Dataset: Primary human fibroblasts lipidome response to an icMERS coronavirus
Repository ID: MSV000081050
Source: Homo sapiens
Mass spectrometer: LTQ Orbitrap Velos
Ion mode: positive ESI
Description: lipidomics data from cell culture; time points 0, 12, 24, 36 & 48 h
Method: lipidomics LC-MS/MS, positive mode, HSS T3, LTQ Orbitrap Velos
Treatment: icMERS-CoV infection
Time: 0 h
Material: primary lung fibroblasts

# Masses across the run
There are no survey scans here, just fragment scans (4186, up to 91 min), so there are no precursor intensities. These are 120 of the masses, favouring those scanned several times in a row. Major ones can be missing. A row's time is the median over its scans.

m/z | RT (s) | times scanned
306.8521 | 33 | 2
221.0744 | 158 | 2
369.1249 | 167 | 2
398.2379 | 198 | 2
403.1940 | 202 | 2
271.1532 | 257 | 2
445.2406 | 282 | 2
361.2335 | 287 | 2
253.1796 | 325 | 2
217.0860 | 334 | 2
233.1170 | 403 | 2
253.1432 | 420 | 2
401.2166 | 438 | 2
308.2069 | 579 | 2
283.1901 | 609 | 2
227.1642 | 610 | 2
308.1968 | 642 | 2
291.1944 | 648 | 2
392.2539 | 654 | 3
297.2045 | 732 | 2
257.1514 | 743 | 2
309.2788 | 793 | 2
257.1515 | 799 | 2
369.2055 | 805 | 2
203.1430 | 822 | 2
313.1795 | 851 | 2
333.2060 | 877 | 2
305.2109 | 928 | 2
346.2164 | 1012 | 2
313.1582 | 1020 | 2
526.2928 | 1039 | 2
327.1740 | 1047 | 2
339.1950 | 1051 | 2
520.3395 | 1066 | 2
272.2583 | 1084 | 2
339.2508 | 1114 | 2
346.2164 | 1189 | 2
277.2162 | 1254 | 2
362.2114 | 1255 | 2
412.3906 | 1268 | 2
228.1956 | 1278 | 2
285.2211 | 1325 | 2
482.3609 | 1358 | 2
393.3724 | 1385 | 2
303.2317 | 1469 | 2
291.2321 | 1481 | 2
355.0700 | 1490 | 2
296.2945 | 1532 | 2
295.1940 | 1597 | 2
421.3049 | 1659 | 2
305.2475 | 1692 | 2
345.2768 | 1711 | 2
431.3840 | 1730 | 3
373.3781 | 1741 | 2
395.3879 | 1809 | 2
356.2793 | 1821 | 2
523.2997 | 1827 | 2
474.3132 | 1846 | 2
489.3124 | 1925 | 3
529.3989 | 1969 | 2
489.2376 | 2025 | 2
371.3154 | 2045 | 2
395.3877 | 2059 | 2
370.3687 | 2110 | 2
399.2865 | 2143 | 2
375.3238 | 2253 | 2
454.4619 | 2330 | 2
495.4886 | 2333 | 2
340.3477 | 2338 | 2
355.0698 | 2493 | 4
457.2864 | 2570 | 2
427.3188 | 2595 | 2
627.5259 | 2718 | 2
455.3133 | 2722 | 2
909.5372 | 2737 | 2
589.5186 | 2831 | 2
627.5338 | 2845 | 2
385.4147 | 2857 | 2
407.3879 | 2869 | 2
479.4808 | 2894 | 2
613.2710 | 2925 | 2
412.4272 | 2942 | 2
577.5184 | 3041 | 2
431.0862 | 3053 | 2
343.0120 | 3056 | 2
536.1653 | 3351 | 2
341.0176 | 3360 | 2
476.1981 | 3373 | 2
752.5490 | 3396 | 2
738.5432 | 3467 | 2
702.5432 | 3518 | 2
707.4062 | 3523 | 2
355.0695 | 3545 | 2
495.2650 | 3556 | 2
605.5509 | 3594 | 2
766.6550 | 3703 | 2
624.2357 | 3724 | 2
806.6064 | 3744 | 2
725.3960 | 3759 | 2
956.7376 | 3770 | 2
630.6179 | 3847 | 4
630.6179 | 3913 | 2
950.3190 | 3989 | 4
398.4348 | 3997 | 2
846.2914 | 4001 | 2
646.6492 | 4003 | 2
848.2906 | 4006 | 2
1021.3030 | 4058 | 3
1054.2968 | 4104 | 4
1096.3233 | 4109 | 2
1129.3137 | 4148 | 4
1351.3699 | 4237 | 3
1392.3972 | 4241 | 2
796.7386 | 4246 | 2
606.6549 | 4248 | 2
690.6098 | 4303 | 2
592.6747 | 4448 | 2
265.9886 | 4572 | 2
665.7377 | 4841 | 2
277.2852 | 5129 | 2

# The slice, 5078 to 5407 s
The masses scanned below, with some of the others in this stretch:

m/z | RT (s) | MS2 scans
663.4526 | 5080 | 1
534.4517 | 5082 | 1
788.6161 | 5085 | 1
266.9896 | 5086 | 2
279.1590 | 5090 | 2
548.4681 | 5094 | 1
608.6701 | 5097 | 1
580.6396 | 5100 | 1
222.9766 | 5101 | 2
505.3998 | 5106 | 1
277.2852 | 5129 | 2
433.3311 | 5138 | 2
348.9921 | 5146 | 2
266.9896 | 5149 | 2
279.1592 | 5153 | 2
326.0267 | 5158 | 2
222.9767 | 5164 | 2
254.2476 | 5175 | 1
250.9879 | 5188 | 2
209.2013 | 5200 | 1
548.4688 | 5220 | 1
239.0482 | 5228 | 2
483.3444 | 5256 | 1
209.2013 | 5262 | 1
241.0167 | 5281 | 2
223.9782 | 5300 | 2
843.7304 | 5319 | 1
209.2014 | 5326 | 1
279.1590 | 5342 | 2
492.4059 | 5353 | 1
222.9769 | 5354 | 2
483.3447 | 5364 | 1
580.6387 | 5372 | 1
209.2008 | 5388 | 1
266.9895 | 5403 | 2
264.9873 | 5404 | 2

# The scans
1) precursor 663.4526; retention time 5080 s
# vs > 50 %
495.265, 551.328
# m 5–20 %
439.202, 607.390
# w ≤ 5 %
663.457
[M+H]+ of C42H63O4P, probably Tris(2,4-di-tert-butylphenyl)phosphate, CC(C)(C)c1ccc(OP(=O)(Oc2ccc(C(C)(C)C)cc2C(C)(C)C)Oc2ccc(C(C)(C)C)cc2C(C)(C)C)c(C(C)(C)C)c1. Class: Organic phosphoric acids and derivatives.
Peak formulas, by exact mass: 439.202: C26H32O4P+; 495.265: C30H40O4P+; 551.328: C34H48O4P+; 607.390: C38H56O4P+; 663.457: C42H64O4P+ (precursor)
Structure candidates for C42H63O4P [M+H]+, most likely first: Tris(2,4-di-tert-butylphenyl)phosphate, CC(C)(C)c1ccc(OP(=O)(Oc2ccc(C(C)(C)C)cc2C(C)(C)C)Oc2ccc(C(C)(C)C)cc2C(C)(C)C)c(C(C)(C)C)c1 (0.80); tris(3,5-ditert-butylphenyl) phosphate, CC(C)(C)c1cc(OP(=O)(Oc2cc(C(C)(C)C)cc(C(C)(C)C)c2)Oc2cc(C(C)(C)C)cc(C(C)(C)C)c2)cc(C(C)(C)C)c1 (0.04); none of these (0.16)

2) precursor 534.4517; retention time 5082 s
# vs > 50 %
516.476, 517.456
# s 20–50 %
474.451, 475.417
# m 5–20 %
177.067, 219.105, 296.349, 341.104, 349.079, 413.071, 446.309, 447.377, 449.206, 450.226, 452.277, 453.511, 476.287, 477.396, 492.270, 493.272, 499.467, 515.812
Tentative composition C33H60NO4+. This scan alone may not settle the call.

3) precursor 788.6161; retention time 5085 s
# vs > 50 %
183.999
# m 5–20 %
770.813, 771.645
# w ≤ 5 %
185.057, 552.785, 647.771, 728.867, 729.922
Tentative composition C44H87NO8P+.

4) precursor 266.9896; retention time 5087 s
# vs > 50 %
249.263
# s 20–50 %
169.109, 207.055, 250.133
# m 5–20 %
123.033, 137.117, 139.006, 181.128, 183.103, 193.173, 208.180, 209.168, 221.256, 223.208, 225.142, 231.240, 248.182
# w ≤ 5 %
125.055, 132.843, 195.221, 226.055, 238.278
Likely inorganic or metal-containing ion. This scan alone may not settle the call.

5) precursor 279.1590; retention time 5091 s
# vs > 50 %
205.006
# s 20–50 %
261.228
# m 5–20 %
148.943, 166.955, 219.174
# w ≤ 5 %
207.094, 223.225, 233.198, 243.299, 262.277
Ion formula C16H23O4+; adduct and structure open. This scan alone may not settle the call. Some main peaks are unassigned, so the spectrum may be mixed.

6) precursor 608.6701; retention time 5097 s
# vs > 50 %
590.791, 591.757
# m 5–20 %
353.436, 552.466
Tentative composition C41H86NO+.

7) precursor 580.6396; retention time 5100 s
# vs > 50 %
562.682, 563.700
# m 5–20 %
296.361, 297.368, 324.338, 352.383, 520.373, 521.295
Tentative composition C39H82NO+. This scan alone may not settle the call.

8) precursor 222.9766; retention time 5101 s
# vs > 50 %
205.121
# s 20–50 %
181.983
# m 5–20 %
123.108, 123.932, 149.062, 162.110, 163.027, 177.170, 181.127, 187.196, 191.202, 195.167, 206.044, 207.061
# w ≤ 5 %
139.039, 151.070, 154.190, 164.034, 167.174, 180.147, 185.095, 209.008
Likely inorganic or metal-containing ion. This scan alone may not settle the call.

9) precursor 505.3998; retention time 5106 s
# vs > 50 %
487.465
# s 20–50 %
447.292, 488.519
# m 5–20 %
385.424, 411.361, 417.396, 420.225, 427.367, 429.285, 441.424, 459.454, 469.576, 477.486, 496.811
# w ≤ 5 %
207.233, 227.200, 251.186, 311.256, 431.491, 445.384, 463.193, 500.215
Tentative composition C30H53N2O4+. This scan alone may not settle the call. Some main peaks are unassigned, so the spectrum may be mixed.

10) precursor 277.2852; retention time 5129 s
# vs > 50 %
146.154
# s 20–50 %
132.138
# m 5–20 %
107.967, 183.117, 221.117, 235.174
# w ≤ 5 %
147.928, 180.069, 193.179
By mass alone: 146.154 C8H20NO+, 132.138 C7H18NO+. Formula: undetermined. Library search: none.

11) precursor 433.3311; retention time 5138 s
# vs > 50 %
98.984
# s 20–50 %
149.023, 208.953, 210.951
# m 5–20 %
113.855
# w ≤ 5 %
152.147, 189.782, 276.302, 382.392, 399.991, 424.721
Tentative composition C27H45O4+. This scan alone may not settle the call. Some main peaks are unassigned, so the spectrum may be mixed.

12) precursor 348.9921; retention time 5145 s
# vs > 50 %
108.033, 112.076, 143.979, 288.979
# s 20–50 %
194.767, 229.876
Likely inorganic or metal-containing ion.

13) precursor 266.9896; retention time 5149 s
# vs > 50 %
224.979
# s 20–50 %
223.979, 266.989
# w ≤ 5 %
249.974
Likely inorganic or metal-containing ion.

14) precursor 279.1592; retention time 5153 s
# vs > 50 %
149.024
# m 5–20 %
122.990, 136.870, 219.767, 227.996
Likely formula C16H22O4 ([M+H]+, ion C16H23O4+). Class: Benzene and substituted derivatives.
Peak formulas, by exact mass: 149.024: C8H5O3+
Structure candidates for C16H22O4 [M+H]+, most likely first: Dibutyl phthalate, CCCCOC(=O)c1ccccc1C(=O)OCCCC (0.30); Diisobutyl phthalate, CC(C)COC(=O)c1ccccc1C(=O)OCC(C)C (0.05); Octyl hydrogen phthalate, CCCCCCCCOC(=O)c1ccccc1C(=O)O (0.05); none of these (0.60)

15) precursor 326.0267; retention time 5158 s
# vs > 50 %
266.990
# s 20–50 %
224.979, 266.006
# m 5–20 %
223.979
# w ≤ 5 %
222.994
Mass differences fit C2H4O2 to 266.006. Formula candidates: C14H7F3NO5+, score 0.36; C12H12N3O4S2+, score 0.21. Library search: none.

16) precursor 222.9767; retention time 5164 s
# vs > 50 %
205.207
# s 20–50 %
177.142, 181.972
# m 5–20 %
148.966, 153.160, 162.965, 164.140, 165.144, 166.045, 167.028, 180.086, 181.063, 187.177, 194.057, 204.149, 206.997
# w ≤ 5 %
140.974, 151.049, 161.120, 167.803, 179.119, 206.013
Likely inorganic or metal-containing ion. This scan alone may not settle the call.

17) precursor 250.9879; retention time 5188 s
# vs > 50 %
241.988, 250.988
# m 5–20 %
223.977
Likely inorganic or metal-containing ion. This scan alone may not settle the call.

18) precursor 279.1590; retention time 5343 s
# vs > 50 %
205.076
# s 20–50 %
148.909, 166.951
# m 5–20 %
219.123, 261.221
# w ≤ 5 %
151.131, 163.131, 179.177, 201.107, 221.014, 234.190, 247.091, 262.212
Ion formula C16H23O4+; adduct and structure open. This scan alone may not settle the call. Some main peaks are unassigned, so the spectrum may be mixed.

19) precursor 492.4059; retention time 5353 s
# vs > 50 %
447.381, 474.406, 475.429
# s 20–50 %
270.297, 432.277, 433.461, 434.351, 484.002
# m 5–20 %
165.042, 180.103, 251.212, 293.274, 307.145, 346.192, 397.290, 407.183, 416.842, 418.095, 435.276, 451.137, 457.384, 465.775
Tentative composition C30H54NO4+. This scan alone may not settle the call. Some main peaks are unassigned, so the spectrum may be mixed.

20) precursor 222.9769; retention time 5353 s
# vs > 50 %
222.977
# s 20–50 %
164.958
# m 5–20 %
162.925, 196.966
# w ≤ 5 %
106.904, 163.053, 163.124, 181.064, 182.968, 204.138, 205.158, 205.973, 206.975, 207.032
Likely inorganic or metal-containing ion.

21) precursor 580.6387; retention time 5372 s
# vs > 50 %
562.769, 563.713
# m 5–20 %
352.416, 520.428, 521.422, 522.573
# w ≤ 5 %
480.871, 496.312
Likely inorganic or metal-containing ion.

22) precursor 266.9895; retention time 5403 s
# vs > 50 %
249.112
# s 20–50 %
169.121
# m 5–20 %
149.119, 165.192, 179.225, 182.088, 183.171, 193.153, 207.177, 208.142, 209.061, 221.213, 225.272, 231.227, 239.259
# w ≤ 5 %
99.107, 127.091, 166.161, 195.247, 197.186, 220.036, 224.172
Likely inorganic or metal-containing ion. This scan alone may not settle the call.

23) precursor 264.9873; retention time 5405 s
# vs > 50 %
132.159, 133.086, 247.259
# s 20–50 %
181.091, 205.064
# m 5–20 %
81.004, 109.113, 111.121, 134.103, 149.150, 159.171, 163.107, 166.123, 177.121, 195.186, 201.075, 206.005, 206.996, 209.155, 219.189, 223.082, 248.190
Formula: undetermined. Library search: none.

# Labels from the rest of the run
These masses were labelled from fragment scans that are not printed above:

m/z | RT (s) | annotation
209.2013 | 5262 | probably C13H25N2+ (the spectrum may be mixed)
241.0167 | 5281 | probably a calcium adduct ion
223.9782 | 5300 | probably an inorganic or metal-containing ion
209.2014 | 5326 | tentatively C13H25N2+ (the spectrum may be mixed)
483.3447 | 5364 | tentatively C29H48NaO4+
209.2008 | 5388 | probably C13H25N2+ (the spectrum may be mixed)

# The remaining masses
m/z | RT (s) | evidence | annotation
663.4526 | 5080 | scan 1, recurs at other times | likely Tris(2,4-di-tert-butylphenyl)phosphate, C42H63O4P [M+H]+, usually a lab contaminant (perhaps background, or a peak's tail)
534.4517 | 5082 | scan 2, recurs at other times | tentatively C33H60NO4+ (perhaps background, or a peak's tail)
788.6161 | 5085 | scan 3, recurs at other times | tentatively C44H87NO8P+ (perhaps background, or a peak's tail)
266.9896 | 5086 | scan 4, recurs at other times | probably an inorganic or metal-containing ion (perhaps background, or a peak's tail)
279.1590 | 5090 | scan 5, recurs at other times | probably C16H23O4+ (the spectrum may be mixed) (perhaps background, or a peak's tail)
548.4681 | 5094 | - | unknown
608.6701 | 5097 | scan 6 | tentatively C41H86NO+
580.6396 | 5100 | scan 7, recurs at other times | tentatively C39H82NO+ (perhaps background, or a peak's tail)
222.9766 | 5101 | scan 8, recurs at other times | probably an inorganic or metal-containing ion (perhaps background, or a peak's tail)
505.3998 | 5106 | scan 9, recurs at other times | tentatively C30H53N2O4+ (the spectrum may be mixed) (perhaps background, or a peak's tail)
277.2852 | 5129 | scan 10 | unknown
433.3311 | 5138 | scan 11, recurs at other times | tentatively C27H45O4+ (the spectrum may be mixed) (perhaps background, or a peak's tail)
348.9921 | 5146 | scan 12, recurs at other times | probably an inorganic or metal-containing ion (perhaps background, or a peak's tail)
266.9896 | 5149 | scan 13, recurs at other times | probably an inorganic or metal-containing ion (perhaps background, or a peak's tail)
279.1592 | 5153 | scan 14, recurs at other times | probably C16H22O4 [M+H]+ (perhaps background, or a peak's tail)
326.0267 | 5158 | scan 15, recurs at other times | unknown (perhaps background, or a peak's tail)
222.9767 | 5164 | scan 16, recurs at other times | probably an inorganic or metal-containing ion (perhaps background, or a peak's tail)
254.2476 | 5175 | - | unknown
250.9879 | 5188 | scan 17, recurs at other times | probably an inorganic or metal-containing ion (perhaps background, or a peak's tail)
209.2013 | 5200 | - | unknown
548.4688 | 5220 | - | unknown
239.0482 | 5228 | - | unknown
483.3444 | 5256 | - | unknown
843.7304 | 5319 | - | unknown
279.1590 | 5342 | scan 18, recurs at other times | probably C16H23O4+ (the spectrum may be mixed) (perhaps background, or a peak's tail)
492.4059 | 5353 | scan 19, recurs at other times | tentatively C30H54NO4+ (the spectrum may be mixed) (perhaps background, or a peak's tail)
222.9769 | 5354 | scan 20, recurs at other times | probably an inorganic or metal-containing ion (perhaps background, or a peak's tail)
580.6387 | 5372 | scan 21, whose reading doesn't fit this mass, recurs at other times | unknown (perhaps background, or a peak's tail)
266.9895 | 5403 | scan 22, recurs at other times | probably an inorganic or metal-containing ion (perhaps background, or a peak's tail)
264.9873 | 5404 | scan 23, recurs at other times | unknown (perhaps background, or a peak's tail)